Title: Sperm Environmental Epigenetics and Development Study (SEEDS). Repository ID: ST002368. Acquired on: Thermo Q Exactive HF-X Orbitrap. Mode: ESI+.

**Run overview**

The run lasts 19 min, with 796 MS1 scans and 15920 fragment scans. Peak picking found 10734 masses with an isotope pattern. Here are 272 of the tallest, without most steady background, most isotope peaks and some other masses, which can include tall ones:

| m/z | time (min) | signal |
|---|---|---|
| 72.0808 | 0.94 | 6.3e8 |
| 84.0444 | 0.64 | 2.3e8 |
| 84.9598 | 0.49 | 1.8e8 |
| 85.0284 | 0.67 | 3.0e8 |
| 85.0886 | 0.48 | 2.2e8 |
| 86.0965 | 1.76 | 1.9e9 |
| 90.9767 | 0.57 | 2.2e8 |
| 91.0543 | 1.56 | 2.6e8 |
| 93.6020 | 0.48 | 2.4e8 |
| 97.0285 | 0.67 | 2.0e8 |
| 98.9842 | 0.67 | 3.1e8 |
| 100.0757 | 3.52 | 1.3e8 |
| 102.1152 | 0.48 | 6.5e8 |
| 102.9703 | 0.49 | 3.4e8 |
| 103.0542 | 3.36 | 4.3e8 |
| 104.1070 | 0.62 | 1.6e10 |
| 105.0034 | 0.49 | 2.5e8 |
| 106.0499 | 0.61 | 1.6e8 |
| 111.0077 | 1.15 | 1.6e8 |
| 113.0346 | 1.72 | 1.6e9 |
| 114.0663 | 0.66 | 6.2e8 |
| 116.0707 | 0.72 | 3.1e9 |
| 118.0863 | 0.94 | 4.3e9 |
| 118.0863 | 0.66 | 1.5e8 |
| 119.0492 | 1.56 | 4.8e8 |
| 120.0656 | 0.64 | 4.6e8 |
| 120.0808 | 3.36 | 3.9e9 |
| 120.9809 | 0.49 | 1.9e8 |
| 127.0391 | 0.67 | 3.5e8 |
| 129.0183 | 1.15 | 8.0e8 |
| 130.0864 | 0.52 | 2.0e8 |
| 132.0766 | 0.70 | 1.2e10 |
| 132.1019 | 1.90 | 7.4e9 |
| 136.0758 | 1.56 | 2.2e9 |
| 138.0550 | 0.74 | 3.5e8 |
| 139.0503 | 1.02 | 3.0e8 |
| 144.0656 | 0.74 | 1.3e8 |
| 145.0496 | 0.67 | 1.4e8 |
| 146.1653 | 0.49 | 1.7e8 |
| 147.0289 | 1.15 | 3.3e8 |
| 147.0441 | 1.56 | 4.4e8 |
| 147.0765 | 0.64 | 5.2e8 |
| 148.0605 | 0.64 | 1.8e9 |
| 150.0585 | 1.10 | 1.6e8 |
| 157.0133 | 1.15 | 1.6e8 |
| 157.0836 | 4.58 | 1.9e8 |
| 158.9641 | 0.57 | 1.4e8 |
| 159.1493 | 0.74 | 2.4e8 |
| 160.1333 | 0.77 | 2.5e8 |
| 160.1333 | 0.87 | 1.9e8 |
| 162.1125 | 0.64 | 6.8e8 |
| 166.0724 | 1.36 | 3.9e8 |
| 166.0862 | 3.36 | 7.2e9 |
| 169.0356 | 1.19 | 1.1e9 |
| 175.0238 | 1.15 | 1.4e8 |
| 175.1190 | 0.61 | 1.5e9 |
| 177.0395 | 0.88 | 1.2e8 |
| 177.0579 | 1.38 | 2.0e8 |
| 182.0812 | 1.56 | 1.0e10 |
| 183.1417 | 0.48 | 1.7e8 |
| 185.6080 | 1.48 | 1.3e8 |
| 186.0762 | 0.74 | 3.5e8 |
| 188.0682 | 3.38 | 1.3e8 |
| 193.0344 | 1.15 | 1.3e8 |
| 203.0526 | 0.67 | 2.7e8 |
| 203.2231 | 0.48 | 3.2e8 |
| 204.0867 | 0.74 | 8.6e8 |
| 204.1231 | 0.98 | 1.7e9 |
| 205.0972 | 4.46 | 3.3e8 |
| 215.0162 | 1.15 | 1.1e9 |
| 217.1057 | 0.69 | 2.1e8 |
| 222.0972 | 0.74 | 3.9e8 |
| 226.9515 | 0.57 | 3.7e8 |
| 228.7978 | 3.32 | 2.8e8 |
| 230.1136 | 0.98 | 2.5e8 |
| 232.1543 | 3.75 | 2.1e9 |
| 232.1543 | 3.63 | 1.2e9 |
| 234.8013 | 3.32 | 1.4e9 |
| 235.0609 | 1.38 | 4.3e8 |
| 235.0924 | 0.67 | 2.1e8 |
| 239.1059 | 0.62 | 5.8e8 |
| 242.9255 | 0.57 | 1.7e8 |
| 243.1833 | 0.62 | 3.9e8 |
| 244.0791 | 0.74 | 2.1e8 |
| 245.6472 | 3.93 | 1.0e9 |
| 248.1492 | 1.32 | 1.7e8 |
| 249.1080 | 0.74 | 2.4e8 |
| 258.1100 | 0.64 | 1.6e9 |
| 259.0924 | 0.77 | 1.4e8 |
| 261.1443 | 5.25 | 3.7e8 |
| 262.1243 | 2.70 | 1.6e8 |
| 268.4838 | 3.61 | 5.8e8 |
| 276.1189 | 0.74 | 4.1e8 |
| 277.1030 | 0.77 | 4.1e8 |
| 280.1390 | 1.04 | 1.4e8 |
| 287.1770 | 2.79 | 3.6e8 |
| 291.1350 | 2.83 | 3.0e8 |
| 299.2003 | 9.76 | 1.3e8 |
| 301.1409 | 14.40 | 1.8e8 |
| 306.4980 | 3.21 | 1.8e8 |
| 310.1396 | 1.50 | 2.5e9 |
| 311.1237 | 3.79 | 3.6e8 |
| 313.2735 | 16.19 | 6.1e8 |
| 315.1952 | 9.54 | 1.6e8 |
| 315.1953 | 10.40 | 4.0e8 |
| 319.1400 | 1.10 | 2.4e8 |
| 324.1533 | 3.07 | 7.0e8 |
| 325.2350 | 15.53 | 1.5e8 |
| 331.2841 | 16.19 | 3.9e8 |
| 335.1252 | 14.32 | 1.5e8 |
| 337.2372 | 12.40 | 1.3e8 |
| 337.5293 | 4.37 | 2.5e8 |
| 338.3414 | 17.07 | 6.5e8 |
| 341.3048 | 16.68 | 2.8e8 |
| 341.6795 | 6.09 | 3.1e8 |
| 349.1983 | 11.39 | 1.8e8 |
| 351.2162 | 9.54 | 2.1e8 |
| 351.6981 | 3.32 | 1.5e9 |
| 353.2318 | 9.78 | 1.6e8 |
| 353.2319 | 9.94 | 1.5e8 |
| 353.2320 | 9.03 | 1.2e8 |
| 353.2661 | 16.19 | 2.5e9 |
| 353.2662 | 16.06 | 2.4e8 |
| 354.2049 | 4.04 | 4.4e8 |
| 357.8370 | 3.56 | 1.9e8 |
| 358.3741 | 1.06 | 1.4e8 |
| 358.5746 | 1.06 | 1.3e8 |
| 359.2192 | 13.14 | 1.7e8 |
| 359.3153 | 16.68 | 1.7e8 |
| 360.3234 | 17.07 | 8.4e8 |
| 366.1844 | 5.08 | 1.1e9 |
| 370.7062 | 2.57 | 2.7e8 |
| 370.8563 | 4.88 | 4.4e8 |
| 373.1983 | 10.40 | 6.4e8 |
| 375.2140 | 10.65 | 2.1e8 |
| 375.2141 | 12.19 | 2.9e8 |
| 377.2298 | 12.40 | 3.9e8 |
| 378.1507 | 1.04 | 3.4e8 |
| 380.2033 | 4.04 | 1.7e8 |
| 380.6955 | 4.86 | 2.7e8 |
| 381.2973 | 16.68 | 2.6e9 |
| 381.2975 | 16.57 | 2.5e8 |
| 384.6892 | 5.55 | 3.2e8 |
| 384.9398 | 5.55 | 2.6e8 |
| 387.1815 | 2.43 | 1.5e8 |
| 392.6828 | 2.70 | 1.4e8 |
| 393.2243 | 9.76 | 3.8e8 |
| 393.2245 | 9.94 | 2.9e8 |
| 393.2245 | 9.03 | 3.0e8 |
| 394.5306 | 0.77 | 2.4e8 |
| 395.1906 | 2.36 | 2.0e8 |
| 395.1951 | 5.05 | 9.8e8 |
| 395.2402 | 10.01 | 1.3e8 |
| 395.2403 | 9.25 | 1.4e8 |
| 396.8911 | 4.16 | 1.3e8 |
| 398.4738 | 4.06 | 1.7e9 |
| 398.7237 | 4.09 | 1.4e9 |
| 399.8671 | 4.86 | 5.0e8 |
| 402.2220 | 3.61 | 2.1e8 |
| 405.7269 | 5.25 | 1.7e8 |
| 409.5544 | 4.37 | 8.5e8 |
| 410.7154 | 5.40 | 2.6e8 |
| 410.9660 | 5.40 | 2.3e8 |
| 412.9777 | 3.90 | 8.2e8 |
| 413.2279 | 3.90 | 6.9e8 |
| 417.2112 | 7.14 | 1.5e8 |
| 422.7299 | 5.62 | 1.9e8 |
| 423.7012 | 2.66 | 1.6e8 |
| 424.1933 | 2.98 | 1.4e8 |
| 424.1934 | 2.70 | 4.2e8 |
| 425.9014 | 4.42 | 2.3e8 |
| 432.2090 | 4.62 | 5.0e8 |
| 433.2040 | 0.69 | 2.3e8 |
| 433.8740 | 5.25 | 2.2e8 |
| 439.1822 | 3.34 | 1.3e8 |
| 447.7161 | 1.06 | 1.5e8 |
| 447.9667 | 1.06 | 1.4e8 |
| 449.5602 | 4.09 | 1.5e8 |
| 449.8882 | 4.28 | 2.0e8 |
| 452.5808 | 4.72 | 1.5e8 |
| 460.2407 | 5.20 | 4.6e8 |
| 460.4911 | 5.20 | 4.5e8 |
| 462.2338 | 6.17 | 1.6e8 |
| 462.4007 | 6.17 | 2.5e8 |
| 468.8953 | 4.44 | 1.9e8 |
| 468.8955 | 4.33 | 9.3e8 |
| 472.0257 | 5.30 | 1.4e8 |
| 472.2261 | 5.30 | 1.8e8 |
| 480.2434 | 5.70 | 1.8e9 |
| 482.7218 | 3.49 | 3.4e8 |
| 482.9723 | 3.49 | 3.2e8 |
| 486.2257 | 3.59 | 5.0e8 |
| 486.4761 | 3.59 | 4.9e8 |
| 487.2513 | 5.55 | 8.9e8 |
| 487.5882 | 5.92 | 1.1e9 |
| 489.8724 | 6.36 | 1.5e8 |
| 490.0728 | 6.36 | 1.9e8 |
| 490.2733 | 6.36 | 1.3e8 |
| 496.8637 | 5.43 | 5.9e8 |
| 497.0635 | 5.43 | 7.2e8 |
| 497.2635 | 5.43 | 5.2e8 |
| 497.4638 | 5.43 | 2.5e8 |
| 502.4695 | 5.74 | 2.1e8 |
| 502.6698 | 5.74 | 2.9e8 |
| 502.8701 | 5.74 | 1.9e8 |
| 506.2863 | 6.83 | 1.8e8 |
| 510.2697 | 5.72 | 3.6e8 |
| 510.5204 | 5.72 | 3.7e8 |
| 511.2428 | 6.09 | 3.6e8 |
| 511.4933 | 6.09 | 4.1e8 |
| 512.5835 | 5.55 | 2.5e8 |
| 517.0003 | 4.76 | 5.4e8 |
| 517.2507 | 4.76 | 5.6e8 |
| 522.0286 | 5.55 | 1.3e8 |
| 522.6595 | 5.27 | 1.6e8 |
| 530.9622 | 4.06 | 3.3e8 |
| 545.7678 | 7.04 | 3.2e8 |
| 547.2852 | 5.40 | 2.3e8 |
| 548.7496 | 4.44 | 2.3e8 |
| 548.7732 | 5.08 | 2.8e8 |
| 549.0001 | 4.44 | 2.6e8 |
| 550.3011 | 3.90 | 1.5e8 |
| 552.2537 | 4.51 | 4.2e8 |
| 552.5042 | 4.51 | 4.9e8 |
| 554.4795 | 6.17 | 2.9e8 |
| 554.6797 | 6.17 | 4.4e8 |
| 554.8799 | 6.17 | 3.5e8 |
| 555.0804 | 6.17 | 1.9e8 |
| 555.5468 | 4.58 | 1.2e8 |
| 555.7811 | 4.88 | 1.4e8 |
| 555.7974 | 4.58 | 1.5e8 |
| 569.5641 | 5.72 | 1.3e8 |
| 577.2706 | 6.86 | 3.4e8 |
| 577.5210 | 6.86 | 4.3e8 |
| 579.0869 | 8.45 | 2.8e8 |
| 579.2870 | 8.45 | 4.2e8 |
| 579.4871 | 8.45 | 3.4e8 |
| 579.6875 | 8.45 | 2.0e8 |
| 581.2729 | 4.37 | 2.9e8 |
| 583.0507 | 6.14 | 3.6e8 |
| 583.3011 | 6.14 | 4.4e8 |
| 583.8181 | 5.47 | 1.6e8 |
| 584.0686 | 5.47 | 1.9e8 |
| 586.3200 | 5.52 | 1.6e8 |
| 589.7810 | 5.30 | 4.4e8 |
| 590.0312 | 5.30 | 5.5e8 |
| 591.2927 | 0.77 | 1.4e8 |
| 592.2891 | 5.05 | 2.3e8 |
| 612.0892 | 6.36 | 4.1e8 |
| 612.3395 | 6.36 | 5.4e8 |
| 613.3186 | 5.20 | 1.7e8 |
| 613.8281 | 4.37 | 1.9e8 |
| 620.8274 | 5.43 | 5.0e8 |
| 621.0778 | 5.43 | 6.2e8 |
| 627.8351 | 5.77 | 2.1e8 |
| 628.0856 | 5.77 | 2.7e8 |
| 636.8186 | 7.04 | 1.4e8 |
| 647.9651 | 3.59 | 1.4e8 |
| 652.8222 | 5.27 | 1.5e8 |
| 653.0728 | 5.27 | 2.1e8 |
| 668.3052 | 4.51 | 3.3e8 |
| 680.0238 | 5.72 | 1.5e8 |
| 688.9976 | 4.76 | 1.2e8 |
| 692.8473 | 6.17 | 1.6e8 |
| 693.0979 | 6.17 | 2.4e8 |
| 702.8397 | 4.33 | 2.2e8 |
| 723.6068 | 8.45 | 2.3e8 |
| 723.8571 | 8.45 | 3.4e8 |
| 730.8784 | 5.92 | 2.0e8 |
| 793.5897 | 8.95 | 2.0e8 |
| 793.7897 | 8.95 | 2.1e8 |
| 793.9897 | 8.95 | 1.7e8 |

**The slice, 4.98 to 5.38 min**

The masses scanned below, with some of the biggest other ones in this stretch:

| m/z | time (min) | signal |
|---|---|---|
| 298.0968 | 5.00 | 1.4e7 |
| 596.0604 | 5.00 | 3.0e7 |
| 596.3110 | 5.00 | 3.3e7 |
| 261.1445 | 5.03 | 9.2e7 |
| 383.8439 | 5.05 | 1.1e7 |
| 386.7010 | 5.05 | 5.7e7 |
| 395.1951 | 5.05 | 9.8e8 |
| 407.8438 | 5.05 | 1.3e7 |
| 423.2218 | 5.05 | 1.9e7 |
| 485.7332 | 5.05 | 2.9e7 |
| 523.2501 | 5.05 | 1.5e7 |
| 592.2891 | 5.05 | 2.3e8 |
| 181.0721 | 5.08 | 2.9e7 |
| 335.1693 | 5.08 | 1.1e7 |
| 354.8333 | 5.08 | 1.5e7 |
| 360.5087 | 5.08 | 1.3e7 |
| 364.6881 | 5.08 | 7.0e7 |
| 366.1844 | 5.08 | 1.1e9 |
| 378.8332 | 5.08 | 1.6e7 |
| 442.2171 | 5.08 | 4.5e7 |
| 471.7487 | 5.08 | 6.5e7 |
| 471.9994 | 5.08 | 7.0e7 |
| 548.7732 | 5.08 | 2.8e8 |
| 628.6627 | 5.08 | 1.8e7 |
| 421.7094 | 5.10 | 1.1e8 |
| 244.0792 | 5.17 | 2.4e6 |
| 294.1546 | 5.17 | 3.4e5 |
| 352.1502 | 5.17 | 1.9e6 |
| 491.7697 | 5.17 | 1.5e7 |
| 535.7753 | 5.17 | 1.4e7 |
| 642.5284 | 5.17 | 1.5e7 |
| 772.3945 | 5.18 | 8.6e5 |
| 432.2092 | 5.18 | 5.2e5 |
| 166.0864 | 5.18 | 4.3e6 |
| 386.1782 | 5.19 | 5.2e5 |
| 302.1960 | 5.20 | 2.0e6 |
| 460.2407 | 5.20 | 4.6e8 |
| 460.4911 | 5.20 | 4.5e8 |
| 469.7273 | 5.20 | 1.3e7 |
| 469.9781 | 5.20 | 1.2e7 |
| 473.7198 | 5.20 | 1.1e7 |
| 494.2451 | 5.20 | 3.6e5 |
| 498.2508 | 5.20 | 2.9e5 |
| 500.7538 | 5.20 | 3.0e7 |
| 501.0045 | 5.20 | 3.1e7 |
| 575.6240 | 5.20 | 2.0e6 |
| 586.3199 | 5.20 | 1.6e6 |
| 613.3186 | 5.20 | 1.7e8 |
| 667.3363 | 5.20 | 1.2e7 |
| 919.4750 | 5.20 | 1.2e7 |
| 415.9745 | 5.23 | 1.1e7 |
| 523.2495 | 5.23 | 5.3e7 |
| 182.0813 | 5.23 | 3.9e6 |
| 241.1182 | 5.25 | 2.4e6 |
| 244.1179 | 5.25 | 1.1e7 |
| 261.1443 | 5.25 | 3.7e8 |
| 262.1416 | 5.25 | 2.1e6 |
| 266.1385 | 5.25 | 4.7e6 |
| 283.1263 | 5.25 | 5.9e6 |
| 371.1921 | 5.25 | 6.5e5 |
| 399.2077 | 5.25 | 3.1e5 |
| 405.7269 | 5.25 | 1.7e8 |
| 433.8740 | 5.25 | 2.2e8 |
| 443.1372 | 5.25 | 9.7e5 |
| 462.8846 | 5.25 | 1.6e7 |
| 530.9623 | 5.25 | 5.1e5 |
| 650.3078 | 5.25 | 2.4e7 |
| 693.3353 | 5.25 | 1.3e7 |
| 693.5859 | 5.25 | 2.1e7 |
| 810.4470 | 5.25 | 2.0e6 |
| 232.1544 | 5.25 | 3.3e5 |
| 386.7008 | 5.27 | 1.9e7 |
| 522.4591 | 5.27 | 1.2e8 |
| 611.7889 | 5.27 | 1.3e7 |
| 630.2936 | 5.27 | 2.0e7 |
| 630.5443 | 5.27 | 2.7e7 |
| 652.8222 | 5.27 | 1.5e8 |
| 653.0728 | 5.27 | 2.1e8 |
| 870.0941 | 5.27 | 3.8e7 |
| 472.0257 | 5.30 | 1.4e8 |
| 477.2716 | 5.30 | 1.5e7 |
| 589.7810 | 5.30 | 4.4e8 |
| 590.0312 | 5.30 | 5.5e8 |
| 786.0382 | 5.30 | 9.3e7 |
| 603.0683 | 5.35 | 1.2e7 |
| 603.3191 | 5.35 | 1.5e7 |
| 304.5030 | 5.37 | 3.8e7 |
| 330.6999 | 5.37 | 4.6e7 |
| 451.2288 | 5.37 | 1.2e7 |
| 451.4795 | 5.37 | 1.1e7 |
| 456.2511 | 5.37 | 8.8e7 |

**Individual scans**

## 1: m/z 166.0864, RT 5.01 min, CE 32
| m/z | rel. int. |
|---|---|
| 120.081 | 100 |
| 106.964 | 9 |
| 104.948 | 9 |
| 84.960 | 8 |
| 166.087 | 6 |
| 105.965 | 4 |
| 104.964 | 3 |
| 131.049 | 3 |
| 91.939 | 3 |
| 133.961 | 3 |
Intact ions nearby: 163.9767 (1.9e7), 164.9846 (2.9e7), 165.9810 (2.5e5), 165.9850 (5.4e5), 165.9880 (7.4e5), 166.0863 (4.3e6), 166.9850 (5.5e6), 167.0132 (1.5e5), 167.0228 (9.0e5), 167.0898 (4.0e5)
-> Likely formula C9H11NO2 ([M+H]+, ion C9H12NO2+). Estimated probability 1.00.
Assigned peaks: 120.081 C8H10N+ (CH2O2 lost); 166.087 C9H12NO2+ precursor

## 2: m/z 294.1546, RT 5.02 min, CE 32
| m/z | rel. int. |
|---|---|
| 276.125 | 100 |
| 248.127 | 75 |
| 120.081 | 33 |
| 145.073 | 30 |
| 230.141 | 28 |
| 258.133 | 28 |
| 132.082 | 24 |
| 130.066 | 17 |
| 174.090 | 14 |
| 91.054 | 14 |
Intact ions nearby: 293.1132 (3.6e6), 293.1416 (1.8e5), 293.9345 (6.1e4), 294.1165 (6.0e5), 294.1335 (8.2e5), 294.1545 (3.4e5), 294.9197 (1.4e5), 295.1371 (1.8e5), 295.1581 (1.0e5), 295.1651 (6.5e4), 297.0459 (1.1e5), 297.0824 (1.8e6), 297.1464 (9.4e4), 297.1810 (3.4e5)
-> Ion formula C12H24NO7+; adduct and structure open. A better scan would help confirm this. The spectrum may be mixed.

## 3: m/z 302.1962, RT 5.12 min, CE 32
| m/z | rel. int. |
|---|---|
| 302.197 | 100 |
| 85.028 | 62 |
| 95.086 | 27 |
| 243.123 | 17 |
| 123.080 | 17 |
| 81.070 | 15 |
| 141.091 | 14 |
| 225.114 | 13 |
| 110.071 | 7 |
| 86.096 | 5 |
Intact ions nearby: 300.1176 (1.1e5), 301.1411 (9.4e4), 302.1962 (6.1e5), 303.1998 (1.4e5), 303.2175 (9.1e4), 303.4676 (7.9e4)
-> Level 3: CAR 8:1;O | C15H27NO5 | [M+H]+. Only the carbons, unsaturation and extra oxygens of the chain are known.
Assigned peaks: 81.070 C6H9+; 85.028 C4H5O2+; 86.096 C5H12N+; 95.086 C7H11+; 123.080 C8H11O+; 141.091 C8H13O2+; 243.123 C12H19O5+ (C3H9N lost); 302.197 C15H28NO5+ precursor

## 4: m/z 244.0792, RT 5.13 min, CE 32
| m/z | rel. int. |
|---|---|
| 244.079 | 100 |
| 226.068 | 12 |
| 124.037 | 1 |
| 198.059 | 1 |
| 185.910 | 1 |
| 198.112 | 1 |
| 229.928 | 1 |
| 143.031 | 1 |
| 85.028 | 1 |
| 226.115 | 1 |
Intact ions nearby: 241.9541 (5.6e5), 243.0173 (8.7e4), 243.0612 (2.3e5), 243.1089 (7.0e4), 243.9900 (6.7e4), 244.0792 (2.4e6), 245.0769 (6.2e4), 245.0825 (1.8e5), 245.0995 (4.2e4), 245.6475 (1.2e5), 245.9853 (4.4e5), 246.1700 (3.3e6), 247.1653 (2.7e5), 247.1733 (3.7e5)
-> Likely formula C8H15NO6 ([M+Na]+, ion C8H15NNaO6+). Estimated probability 0.95.
Assigned peaks: 85.028 C4H5O2+; 124.037 C4H7NNaO2+; 143.031 C4H8NaO4+; 226.068 C8H13NNaO5+ (H2O lost); 244.079 C8H15NNaO6+ precursor

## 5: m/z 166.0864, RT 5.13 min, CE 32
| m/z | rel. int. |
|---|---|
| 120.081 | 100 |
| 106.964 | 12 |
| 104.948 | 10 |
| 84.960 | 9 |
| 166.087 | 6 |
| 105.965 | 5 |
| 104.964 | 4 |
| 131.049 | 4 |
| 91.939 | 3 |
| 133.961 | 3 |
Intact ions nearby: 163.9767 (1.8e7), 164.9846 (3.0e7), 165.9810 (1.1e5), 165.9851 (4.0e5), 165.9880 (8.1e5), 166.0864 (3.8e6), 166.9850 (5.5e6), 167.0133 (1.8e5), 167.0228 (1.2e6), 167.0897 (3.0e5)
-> Ion formula C9H12NO2+; adduct and structure open. Estimated probability 1.00.
Assigned peaks: 120.081 C8H10N+ (CH2O2 lost); 166.087 C9H12NO2+ precursor

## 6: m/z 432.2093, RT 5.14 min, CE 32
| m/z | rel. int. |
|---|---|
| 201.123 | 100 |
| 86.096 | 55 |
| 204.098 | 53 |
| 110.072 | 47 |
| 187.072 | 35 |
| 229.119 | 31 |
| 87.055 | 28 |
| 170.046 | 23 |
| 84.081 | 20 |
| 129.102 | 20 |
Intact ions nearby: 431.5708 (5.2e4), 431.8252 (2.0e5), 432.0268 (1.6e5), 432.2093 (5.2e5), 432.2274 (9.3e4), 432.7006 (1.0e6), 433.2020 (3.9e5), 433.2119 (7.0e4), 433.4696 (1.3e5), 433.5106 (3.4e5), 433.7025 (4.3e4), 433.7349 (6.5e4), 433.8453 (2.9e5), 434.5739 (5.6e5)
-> Likely formula C17H29N5O8 ([M+H]+, ion C17H30N5O8+). Estimated probability 0.97.
Assigned peaks: 84.081 C5H10N+; 86.096 C5H12N+; 87.055 C3H7N2O+; 110.072 C5H8N3+; 129.102 C6H13N2O+; 187.072 C7H11N2O4+; 201.123 C9H17N2O3+; 204.098 C7H14N3O4+; 229.119 C10H17N2O4+

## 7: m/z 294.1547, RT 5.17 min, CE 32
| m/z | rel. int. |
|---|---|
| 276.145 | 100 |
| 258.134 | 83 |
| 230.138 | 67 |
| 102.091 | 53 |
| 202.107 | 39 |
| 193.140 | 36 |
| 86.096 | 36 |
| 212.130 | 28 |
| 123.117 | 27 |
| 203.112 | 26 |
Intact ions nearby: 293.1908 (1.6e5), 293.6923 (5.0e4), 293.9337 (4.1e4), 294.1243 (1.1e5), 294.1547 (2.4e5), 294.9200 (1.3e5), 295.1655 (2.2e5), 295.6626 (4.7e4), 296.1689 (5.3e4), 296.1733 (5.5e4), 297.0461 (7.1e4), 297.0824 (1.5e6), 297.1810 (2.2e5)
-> Ion formula C12H24NO7+; adduct and structure open. Estimated probability 1.00.
Assigned peaks: 86.096 C5H12N+; 102.091 C5H12NO+; 123.117 C9H15+; 202.107 C9H16NO4+ (C3H8O3 lost); 258.134 C12H20NO5+ (2 H2O lost); 276.145 C12H22NO6+ (H2O lost)

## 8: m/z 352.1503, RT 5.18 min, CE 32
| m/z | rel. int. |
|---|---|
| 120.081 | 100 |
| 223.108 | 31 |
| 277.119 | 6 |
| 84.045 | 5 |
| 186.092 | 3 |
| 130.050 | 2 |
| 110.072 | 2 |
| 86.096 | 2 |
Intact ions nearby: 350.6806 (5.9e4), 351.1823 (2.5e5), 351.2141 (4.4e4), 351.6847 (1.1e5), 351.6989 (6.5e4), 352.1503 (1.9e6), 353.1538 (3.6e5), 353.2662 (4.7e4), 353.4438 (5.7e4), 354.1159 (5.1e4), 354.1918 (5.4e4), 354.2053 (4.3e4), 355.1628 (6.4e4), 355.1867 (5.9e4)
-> Likely formula C16H21N3O6 ([M+H]+, ion C16H22N3O6+). Estimated probability 0.97. Class: Carboxylic acids and derivatives.
Ranked candidates for C16H21N3O6 [M+H]+: NC(CCC(=O)NC(Cc1ccccc1)C(=O)NCC(=O)O)C(=O)O (in silico) (20%); Glu-Phe-Gly, NC(CCC(=O)O)C(=O)NC(Cc1ccccc1)C(=O)NCC(=O)O (4%); Gly-Phe-Glu, NCC(=O)NC(Cc1ccccc1)C(=O)NC(CCC(=O)O)C(=O)O (3%); something else (73%)
Assigned peaks: 84.045 C4H6NO+; 120.081 C8H10N+; 223.108 C11H15N2O3+; 277.119 C14H17N2O4+ (C2H5NO2 lost)

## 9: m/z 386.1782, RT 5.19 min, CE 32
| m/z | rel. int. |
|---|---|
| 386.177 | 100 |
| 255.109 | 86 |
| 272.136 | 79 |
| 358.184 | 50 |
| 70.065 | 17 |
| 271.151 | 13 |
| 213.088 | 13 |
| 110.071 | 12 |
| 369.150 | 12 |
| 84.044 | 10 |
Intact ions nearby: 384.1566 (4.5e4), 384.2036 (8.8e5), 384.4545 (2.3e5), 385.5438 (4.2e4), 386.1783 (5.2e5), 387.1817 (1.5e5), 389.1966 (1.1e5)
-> Ion formula probably C14H24N7O6+. Estimated probability 0.51.
Assigned peaks: 70.065 C4H8N+; 84.044 C4H6NO+; 110.071 C5H8N3+; 213.088 C9H13N2O4+; 255.109 C10H15N4O4+; 271.151 C10H19N6O3+; 272.136 C10H18N5O4+; 358.184 C13H24N7O5+ (CO lost); 386.177 C14H24N7O6+ precursor

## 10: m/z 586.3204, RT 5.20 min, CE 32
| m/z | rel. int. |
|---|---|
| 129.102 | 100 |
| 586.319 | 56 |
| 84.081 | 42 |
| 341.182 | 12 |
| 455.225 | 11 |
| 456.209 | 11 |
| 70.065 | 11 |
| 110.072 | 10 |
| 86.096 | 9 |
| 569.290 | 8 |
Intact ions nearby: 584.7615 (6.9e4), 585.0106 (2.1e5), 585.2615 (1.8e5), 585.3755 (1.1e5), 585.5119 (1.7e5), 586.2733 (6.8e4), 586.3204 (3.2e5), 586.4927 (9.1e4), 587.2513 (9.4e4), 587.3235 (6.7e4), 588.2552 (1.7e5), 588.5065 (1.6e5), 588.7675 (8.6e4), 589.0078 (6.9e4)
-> Likely formula C25H43N7O9 ([M+H]+, ion C25H44N7O9+). Estimated probability 0.98.
Assigned peaks: 70.065 C4H8N+; 84.081 C5H10N+; 86.096 C5H12N+; 110.072 C5H8N3+; 129.102 C6H13N2O+; 455.225 C19H31N6O7+; 456.209 C19H30N5O8+; 586.319 C25H44N7O9+ precursor

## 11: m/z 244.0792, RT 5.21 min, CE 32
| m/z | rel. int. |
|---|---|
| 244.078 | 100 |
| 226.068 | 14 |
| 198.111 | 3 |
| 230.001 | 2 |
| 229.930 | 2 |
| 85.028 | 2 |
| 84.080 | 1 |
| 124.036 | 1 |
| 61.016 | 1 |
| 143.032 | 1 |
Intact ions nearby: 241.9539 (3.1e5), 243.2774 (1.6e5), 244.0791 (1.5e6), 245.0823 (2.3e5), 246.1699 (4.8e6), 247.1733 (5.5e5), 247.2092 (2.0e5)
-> [M+Na]+ of C8H15NO6; best candidate, uncertain: N-Acetyl-D-Mannosamine, CC(=O)NC(C=O)C(O)C(O)C(O)CO. Estimated probability 0.64. Class: Organooxygen compounds.
Ranked candidates for C8H15NO6 [M+Na]+: N-Acetyl-D-Mannosamine, CC(=O)NC(C=O)C(O)C(O)C(O)CO (64%); N-acetylglucosamine, CC(=O)NC1C(O)OC(CO)C(O)C1O (7%); something else (29%)
Assigned peaks: 84.080 C5H10N+; 85.028 C4H5O2+; 143.032 C4H8NaO4+; 226.068 C8H13NNaO5+ (H2O lost); 244.078 C8H15NNaO6+ precursor

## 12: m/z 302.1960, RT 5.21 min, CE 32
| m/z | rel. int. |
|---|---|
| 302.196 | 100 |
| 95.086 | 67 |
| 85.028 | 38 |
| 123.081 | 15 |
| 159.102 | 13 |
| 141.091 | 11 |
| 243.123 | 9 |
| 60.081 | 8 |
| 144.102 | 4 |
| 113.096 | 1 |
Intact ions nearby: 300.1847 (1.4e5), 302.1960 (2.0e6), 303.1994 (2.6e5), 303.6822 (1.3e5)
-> Fragments are those of a acylcarnitine. Mass fits CAR 8:1;O, C15H27NO5, as [M+H]+.
Assigned peaks: 60.081 C3H10N+; 85.028 C4H5O2+; 95.086 C7H11+; 123.081 C8H11O+; 141.091 C8H13O2+; 144.102 C7H14NO2+; 159.102 C8H15O3+; 243.123 C12H19O5+ (C3H9N lost); 302.196 C15H28NO5+ precursor

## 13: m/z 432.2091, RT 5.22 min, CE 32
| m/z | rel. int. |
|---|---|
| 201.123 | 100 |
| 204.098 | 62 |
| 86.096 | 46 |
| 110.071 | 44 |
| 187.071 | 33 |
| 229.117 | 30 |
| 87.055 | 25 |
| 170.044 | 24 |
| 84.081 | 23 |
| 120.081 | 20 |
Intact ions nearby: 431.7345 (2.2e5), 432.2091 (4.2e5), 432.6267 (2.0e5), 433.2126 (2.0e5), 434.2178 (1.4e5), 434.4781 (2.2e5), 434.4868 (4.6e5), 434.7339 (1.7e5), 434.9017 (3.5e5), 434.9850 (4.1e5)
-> By mass alone: 120.081 C8H10N+, 110.071 C5H8N3+, 87.055 C3H7N2O+, 86.096 C5H12N+, 84.081 C5H10N+. Commonly read as 120.081 (phenylalanine immonium), 110.071 (histidine immonium), 86.096 (leucine or isoleucine immonium), though other structures fit. The spectrum may be mixed.

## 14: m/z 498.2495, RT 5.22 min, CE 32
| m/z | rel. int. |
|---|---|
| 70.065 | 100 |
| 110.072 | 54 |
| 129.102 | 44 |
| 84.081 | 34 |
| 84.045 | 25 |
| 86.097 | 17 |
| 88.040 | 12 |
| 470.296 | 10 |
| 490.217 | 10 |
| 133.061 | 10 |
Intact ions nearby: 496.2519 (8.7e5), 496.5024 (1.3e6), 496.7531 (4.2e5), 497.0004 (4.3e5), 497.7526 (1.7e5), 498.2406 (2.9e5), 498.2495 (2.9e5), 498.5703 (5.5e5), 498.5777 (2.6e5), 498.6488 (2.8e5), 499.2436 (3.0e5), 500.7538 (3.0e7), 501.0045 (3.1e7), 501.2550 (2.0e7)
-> By mass alone: 129.102 C6H13N2O+, 110.072 C5H8N3+, 88.040 C3H6NO2+, 86.097 C5H12N+, 84.081 C5H10N+, 84.045 C4H6NO+, 70.065 C4H8N+. Commonly read as 110.072 (histidine immonium), 86.097 (leucine or isoleucine immonium), 84.081 (lysine or pipecolate immonium), though other structures fit. The spectrum may be mixed.

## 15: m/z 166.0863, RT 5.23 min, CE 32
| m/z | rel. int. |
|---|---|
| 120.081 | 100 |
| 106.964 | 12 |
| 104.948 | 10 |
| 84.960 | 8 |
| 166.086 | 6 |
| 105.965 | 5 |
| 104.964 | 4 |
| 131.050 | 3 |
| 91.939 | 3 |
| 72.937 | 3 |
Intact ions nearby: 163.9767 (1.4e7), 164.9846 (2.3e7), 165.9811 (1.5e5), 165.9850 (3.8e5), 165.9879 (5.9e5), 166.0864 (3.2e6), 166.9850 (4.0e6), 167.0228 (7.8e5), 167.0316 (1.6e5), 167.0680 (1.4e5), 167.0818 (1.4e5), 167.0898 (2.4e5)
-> Ion formula C9H12NO2+; adduct and structure open. Estimated probability 1.00.
Assigned peaks: 120.081 C8H10N+ (CH2O2 lost); 166.086 C9H12NO2+ precursor

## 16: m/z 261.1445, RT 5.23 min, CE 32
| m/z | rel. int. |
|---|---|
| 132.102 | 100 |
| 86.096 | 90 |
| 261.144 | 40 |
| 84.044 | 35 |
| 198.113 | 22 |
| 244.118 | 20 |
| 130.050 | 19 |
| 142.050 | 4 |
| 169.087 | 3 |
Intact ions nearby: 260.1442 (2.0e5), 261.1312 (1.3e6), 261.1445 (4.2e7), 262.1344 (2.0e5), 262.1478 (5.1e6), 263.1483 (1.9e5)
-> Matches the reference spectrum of gamma-Glutamylleucine. Formula C11H20N2O5, ion [M+H]+, structure CC(C)CC(N=C(O)CCC(N)C(=O)O)C(=O)O. Regioisomers cannot be ruled out by MS2.
Assigned peaks: 84.044 C4H6NO+; 86.096 C5H12N+; 130.050 C5H8NO3+; 132.102 C6H14NO2+; 142.050 C6H8NO3+; 169.087 C9H13O3+ (C2H8N2O2 lost); 198.113 C10H16NO3+ (CH5NO2 lost); 244.118 C11H18NO5+ (NH3 lost); 261.144 C11H21N2O5+ precursor

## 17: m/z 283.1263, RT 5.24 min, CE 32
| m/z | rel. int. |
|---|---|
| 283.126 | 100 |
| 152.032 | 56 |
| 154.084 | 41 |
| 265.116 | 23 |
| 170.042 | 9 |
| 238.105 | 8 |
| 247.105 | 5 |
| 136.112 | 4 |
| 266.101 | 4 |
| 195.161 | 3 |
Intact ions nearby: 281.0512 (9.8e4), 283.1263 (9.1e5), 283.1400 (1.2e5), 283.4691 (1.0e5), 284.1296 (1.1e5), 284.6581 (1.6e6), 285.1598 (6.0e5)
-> Appears at about the same time as scan 16, and together they fit one molecule, C11H20N2O5, as [M+H]+ there and [M+Na]+ here. Tentatively gamma-Glutamylleucine, CC(C)CC(NC(=O)CCC(N)C(=O)O)C(=O)O or a related isomer (C11H20N2O5, [M+Na]+). Estimated probability 0.53.
Ranked candidates for C11H20N2O5 [M+Na]+: gamma-Glutamylleucine, CC(C)CC(NC(=O)CCC(N)C(=O)O)C(=O)O (15%); gamma-Glu-Ile, CCC(C)C(NC(=O)CCC(N)C(=O)O)C(=O)O (5%); something else (80%)
Assigned peaks: 136.112 C9H14N+; 152.032 C5H7NNaO3+; 154.084 C6H13NNaO2+; 170.042 C5H9NNaO4+; 238.105 C10H17NNaO4+ (CH3NO lost); 265.116 C11H18N2NaO4+ (H2O lost); 283.126 C11H20N2NaO5+ precursor

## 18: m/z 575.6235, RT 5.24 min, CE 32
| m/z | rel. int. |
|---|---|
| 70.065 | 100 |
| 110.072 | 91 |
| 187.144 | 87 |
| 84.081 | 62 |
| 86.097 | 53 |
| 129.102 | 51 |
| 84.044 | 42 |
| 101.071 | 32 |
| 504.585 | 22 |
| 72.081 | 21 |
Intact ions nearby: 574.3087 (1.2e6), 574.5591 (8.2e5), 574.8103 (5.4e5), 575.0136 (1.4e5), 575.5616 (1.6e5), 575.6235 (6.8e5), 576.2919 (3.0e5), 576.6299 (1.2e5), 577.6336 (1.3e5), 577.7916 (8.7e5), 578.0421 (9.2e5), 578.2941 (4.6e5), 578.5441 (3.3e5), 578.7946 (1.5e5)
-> By mass alone: 129.102 C6H13N2O+, 110.072 C5H8N3+, 101.071 C4H9N2O+, 86.097 C5H12N+, 84.081 C5H10N+, 84.044 C4H6NO+, 72.081 C4H10N+, 70.065 C4H8N+. Commonly read as 110.072 (histidine immonium), 86.097 (leucine or isoleucine immonium), 84.081 (lysine or pipecolate immonium), though other structures fit.

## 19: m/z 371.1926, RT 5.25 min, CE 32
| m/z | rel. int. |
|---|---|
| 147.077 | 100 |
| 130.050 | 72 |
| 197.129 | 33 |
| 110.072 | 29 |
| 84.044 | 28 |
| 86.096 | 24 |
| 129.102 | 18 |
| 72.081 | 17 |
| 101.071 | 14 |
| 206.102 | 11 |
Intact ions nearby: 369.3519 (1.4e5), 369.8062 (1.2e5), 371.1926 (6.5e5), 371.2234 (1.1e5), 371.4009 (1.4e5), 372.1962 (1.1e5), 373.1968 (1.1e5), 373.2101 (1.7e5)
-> Likely formula C16H26N4O6 ([M+H]+, ion C16H27N4O6+). Estimated probability 0.79. Class: Carboxylic acids and derivatives.
Ranked candidates for C16H26N4O6 [M+H]+: CC(C)CC(NC(=O)C1CCC(=O)N1)C(=O)NC(CCC(N)=O)C(=O)O (in silico) (7%); CCC(C)C(NC(=O)C1CCC(=O)N1)C(=O)NC(CCC(N)=O)C(=O)O (in silico) (5%); something else (88%)
Assigned peaks: 72.081 C4H10N+; 84.044 C4H6NO+; 86.096 C5H12N+; 101.071 C4H9N2O+; 110.072 C5H8N3+; 129.102 C6H13N2O+; 130.050 C5H8NO3+; 147.077 C5H11N2O3+; 197.129 C10H17N2O2+; 206.102 C8H16NO5+

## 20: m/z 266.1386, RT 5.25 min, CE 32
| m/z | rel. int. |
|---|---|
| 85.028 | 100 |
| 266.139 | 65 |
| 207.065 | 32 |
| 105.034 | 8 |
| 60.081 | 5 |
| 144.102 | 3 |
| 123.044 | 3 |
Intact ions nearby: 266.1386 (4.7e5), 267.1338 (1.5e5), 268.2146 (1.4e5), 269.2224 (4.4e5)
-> Benzoyl-carnitine, C14H20NO4, [M]+, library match (level 2). SMILES OC(=O)CC(C[N+](C)(C)C)OC(=O)c1ccccc1.
Assigned peaks: 60.081 C3H10N+ protonated trimethylamine; 85.028 C4H5O2+ acylcarnitine marker; 105.034 C7H5O+ benzoyl; 123.044 C7H7O2+; 144.102 C7H14NO2+; 207.065 C11H11O4+ (C3H9N lost); 266.139 C14H20NO4+ precursor

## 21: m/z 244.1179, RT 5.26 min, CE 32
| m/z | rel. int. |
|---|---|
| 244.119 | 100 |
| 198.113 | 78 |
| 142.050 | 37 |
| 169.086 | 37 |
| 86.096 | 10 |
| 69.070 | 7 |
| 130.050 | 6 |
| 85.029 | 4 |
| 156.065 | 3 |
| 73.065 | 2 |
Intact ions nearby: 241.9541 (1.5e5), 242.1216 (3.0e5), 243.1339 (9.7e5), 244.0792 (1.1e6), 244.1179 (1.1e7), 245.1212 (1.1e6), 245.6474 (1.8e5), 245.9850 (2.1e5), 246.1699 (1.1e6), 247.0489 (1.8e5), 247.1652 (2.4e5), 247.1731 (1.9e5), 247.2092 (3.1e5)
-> Elutes with scan 16, and the two masses fit one molecule, C11H20N2O5, as [M+H]+ there and [M+H-NH3]+ here. So this ion is probably C11H18NO5+.
Assigned peaks: 69.070 C5H9+; 85.029 C4H5O2+; 86.096 C5H12N+; 130.050 C5H8NO3+; 142.050 C6H8NO3+; 169.086 C9H13O3+ (C2H5NO2 lost); 198.113 C10H16NO3+ (CH2O2 lost); 244.119 C11H18NO5+ precursor

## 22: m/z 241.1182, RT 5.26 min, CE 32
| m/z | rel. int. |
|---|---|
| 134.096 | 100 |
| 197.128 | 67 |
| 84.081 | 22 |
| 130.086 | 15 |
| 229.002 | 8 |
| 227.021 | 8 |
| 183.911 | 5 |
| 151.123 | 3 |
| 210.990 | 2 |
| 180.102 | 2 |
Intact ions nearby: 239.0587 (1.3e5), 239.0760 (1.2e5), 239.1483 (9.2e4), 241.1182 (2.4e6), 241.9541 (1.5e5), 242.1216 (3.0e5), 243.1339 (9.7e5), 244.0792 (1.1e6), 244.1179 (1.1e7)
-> Likely formula C11H16N2O4 ([M+H]+, ion C11H17N2O4+). Estimated probability 0.89.
Ranked candidates for C11H16N2O4 [M+H]+: NC(CCCCn1cccc1C(=O)O)C(=O)O (in silico) (12%); something else (88%)
Assigned peaks: 84.081 C5H10N+; 130.086 C6H12NO2+; 134.096 C9H12N+; 197.128 C10H17N2O2+ (CO2 lost)

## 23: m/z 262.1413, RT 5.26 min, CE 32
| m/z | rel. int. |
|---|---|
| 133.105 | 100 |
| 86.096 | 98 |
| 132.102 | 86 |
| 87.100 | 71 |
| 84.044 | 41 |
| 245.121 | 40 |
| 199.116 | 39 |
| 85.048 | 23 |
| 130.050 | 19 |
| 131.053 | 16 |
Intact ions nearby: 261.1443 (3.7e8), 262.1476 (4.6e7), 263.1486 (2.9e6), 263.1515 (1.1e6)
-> By mass alone: 132.102 C6H14NO2+, 130.050 C5H8NO3+, 86.096 C5H12N+, 84.044 C4H6NO+. Commonly read as 86.096 (leucine or isoleucine immonium), 84.044 (glutamate or glutamine fragment), though other structures fit. The spectrum may be mixed.

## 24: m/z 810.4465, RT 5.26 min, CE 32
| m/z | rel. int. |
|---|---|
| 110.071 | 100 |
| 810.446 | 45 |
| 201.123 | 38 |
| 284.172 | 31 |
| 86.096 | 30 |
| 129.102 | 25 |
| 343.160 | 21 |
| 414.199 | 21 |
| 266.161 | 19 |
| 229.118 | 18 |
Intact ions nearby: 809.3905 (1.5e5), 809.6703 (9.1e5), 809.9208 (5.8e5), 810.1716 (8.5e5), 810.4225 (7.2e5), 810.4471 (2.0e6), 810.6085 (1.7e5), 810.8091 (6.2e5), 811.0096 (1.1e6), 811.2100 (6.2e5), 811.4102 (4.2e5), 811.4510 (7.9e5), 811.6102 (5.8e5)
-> Likely formula C35H59N11O11 ([M+H]+, ion C35H60N11O11+). Estimated probability 0.76. The spectrum may be mixed.
Assigned peaks: 86.096 C5H12N+; 110.071 C5H8N3+; 129.102 C6H13N2O+; 201.123 C9H17N2O3+; 229.118 C10H17N2O4+; 266.161 C12H20N5O2+; 284.172 C12H22N5O3+; 343.160 C13H27O10+; 810.446 C35H60N11O11+ precursor

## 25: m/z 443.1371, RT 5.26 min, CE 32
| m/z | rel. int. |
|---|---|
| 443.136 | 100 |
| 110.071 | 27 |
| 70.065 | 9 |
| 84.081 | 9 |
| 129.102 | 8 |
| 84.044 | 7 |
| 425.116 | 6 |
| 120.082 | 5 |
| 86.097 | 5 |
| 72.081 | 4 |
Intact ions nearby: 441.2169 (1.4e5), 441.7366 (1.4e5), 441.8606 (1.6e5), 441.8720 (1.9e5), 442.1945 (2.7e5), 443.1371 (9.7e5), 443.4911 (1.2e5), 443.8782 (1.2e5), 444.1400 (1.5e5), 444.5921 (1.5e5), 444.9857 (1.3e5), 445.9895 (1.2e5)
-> By mass alone: 129.102 C6H13N2O+, 110.071 C5H8N3+, 84.081 C5H10N+, 84.044 C4H6NO+, 72.081 C4H10N+, 70.065 C4H8N+. Commonly read as 110.071 (histidine immonium), 84.081 (lysine or pipecolate immonium), 84.044 (glutamate or glutamine fragment), though other structures fit.

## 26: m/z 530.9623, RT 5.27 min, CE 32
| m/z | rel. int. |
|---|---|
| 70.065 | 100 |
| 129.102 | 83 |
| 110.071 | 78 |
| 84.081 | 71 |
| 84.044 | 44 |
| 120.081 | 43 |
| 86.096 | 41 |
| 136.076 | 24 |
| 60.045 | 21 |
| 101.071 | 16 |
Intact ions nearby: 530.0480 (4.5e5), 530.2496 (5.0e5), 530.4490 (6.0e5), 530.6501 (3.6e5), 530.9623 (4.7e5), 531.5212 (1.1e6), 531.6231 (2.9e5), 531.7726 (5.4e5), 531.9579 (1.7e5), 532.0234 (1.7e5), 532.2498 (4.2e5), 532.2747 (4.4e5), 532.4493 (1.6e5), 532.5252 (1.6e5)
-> By mass alone: 136.076 C8H10NO+, 129.102 C6H13N2O+, 120.081 C8H10N+, 110.071 C5H8N3+, 101.071 C4H9N2O+, 86.096 C5H12N+, 84.081 C5H10N+, 84.044 C4H6NO+, 70.065 C4H8N+, 60.045 C2H6NO+. Commonly read as 136.076 (tyrosine immonium), 120.081 (phenylalanine immonium), 110.071 (histidine immonium), though other structures fit. The spectrum may be mixed.

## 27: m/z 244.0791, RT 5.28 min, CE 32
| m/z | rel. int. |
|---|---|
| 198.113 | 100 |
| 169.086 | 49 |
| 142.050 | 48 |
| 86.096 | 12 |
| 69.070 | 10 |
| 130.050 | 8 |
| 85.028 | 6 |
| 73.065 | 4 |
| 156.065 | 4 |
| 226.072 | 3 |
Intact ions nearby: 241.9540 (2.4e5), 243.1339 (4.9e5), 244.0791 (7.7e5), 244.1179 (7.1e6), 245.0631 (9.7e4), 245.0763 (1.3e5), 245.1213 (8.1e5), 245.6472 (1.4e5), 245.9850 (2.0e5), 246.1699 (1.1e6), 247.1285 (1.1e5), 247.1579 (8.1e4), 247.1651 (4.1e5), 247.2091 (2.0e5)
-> Ion formula C8H15NNaO6+; adduct and structure open. A better scan would help confirm this. The spectrum may be mixed.

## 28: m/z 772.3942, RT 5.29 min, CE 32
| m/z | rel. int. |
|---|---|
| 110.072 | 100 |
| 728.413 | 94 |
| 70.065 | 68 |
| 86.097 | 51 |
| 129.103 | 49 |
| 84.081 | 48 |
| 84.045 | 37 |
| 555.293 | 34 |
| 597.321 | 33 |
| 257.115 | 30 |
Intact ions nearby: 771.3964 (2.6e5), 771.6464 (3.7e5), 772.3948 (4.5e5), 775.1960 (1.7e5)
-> By mass alone: 86.097 C5H12N+, 84.081 C5H10N+, 84.045 C4H6NO+, 70.065 C4H8N+. Commonly read as 86.097 (leucine or isoleucine immonium), 84.081 (lysine or pipecolate immonium), 84.045 (glutamate or glutamine fragment), though other structures fit.

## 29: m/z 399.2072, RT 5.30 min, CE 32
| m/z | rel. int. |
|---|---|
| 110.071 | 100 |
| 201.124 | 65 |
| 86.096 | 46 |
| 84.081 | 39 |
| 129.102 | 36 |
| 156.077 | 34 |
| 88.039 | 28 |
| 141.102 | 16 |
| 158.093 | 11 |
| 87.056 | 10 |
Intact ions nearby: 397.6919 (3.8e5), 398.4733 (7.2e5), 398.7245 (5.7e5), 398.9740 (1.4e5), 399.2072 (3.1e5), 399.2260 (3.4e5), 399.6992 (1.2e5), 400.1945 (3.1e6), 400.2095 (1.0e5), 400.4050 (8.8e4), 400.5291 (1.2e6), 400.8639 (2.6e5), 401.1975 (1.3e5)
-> By mass alone: 158.093 C6H12N3O2+, 156.077 C6H10N3O2+, 141.102 C7H13N2O+, 129.102 C6H13N2O+, 110.071 C5H8N3+, 88.039 C3H6NO2+, 87.056 C3H7N2O+, 86.096 C5H12N+, 84.081 C5H10N+. Commonly read as 110.071 (histidine immonium), 86.096 (leucine or isoleucine immonium), 84.081 (lysine or pipecolate immonium), though other structures fit. The spectrum may be mixed.

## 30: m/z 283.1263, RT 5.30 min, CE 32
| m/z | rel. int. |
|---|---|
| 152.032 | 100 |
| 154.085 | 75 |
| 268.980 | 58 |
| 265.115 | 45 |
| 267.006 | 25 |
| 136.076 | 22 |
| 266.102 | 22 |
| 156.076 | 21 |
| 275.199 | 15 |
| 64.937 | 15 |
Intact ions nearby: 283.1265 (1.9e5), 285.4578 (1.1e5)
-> Appears at about the same time as scan 16, and the two masses fit one molecule, C11H20N2O5, as [M+H]+ there and [M+Na]+ here. Going by this scan only: Neutral losses: H2O to 265.115, C5H7NO3 to 154.085.

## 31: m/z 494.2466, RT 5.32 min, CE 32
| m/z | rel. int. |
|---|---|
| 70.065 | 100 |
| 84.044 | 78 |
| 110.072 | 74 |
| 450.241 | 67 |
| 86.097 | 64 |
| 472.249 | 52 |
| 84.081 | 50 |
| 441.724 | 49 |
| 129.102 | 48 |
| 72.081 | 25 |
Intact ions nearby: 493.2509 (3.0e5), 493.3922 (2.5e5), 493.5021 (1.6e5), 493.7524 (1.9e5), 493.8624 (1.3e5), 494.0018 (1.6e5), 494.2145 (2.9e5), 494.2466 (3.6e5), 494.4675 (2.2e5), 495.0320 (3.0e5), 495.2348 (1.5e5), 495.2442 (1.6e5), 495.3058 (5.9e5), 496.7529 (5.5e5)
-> By mass alone: 129.102 C6H13N2O+, 110.072 C5H8N3+, 86.097 C5H12N+, 84.081 C5H10N+, 84.044 C4H6NO+, 72.081 C4H10N+, 70.065 C4H8N+. Commonly read as 110.072 (histidine immonium), 86.097 (leucine or isoleucine immonium), 84.081 (lysine or pipecolate immonium), though other structures fit. The spectrum may be mixed.

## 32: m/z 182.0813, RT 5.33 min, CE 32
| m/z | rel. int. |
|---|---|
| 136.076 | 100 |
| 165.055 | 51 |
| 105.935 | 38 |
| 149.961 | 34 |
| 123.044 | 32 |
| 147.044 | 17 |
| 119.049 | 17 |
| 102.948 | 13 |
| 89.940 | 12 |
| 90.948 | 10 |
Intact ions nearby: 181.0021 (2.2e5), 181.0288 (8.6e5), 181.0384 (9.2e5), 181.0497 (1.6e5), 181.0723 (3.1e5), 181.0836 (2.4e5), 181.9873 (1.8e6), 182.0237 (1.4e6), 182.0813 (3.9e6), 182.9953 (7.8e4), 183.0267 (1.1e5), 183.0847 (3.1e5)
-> Ion formula C9H12NO3+; adduct and structure open. Possibly formed in the source. Estimated probability 1.00.
Assigned peaks: 119.049 C8H7O+ (CH5NO2 lost); 123.044 C7H7O2+ (C2H5NO lost); 136.076 C8H10NO+ (CH2O2 lost); 147.044 C9H7O2+ (H2O + NH3 lost); 165.055 C9H9O3+ (NH3 lost)

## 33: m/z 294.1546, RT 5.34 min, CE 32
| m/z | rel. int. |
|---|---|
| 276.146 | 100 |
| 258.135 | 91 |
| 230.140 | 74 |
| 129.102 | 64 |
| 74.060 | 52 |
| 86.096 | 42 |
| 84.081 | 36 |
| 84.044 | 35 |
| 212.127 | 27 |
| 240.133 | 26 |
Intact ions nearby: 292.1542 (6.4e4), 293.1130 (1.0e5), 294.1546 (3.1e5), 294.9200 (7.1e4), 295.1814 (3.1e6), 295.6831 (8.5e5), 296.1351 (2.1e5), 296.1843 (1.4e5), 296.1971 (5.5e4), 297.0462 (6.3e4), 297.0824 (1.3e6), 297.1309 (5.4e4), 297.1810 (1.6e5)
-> Likely formula C12H23NO7 ([M+H]+, ion C12H24NO7+).

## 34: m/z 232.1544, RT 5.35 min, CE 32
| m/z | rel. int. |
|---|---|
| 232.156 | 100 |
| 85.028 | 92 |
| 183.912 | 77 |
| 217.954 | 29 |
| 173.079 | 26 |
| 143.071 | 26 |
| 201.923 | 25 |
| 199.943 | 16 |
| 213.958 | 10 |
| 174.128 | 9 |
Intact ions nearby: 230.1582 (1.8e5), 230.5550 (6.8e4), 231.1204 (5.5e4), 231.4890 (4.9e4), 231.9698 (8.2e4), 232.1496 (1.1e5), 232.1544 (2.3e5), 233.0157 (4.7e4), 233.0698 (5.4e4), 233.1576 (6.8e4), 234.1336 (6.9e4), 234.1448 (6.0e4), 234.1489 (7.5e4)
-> Ion formula probably C11H22NO4+. The call may need more than this one scan. The spectrum may be mixed.

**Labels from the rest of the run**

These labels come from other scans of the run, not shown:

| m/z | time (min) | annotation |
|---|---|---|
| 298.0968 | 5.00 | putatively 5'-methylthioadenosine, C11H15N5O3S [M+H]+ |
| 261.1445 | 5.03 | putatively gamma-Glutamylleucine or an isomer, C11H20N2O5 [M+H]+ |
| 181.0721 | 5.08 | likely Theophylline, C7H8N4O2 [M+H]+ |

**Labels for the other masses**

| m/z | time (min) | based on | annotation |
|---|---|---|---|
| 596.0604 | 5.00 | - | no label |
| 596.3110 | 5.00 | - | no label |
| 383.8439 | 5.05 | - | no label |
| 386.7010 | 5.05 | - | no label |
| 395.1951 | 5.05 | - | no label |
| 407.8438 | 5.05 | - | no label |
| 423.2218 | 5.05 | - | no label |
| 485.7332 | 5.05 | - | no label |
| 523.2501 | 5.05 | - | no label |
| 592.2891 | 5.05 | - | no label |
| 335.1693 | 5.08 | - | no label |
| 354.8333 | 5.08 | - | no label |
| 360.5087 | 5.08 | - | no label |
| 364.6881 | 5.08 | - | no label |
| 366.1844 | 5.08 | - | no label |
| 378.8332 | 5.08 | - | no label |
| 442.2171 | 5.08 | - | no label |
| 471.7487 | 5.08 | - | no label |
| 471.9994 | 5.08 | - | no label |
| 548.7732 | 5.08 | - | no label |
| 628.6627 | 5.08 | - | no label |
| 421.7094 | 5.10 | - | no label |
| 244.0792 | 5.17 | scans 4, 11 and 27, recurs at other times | tentatively N-Acetyl-D-Mannosamine, C8H15NO6 [M+Na]+ (perhaps background, or a peak's tail) |
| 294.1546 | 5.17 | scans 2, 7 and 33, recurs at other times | probably C12H23NO7 [M+H]+ (perhaps background, or a peak's tail) |
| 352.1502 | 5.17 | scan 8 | probably C16H21N3O6 [M+H]+ |
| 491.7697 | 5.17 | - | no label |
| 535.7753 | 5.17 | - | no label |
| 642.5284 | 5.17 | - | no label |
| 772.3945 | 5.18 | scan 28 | no label |
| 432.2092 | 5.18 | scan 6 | probably C17H29N5O8 [M+H]+ |
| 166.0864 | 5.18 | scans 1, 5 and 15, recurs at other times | probably C9H11NO2 [M+H]+ (perhaps background, or a peak's tail) |
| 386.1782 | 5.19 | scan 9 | tentatively C14H24N7O6+ |
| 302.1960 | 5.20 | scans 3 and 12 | CAR 8:1;O, C15H27NO5 [M+H]+ |
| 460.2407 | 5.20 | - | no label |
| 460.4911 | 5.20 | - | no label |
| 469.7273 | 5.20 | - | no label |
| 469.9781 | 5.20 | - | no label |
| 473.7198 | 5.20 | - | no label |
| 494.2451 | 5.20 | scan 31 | no label |
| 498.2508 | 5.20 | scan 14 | no label |
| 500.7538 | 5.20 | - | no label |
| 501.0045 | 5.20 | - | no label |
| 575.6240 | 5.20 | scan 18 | no label |
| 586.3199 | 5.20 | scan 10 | probably C25H43N7O9 [M+H]+ |
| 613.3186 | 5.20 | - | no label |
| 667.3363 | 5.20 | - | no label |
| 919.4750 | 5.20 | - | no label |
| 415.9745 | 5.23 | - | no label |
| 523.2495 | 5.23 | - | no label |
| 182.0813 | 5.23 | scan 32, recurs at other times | C9H12NO3+ (perhaps background, or a peak's tail) |
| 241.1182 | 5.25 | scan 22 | probably C11H16N2O4 [M+H]+ |
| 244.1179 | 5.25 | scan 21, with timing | probably [M+H-NH3]+ of the molecule that gives 261.1443 (putatively gamma-Glutamylleucine or an isomer) |
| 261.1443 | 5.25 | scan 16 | putatively gamma-Glutamylleucine or an isomer, C11H20N2O5 [M+H]+ |
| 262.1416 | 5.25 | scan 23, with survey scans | probably an isotope peak of 261.1443 |
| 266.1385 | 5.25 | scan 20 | putatively Benzoyl-carnitine, C14H20NO4 [M]+ |
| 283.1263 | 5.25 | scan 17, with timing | probably [M+Na]+ of the molecule that gives 261.1443 (putatively gamma-Glutamylleucine or an isomer) |
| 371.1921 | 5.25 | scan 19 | probably C16H26N4O6 [M+H]+ |
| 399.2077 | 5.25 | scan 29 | no label |
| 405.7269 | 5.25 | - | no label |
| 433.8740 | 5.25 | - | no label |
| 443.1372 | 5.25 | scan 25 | no label |
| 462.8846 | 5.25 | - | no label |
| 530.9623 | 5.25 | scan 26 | no label |
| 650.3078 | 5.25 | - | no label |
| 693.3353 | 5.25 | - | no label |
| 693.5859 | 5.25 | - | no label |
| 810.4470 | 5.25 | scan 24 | probably C35H59N11O11 [M+H]+ (the spectrum may be mixed) |
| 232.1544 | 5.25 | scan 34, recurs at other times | tentatively C11H22NO4+ (the spectrum may be mixed) (perhaps background, or a peak's tail) |
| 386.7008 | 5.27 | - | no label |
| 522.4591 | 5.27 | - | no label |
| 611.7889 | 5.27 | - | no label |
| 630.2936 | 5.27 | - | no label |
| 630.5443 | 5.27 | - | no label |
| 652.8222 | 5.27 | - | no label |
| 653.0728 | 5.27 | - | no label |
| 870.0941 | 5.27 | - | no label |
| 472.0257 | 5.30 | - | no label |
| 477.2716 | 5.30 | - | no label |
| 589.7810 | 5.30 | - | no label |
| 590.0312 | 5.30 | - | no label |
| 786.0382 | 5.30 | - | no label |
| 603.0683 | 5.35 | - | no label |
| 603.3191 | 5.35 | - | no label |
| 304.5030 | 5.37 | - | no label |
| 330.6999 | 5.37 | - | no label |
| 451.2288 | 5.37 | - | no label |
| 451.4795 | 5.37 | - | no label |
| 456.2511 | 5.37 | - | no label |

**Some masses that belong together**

- At 5.25 min, 3 masses probably come from one molecule, putatively gamma-Glutamylleucine or an isomer (C11H20N2O5): 261.1443 [M+H]+, 283.1263 [M+Na]+ and 244.1179 [M+H-NH3]+.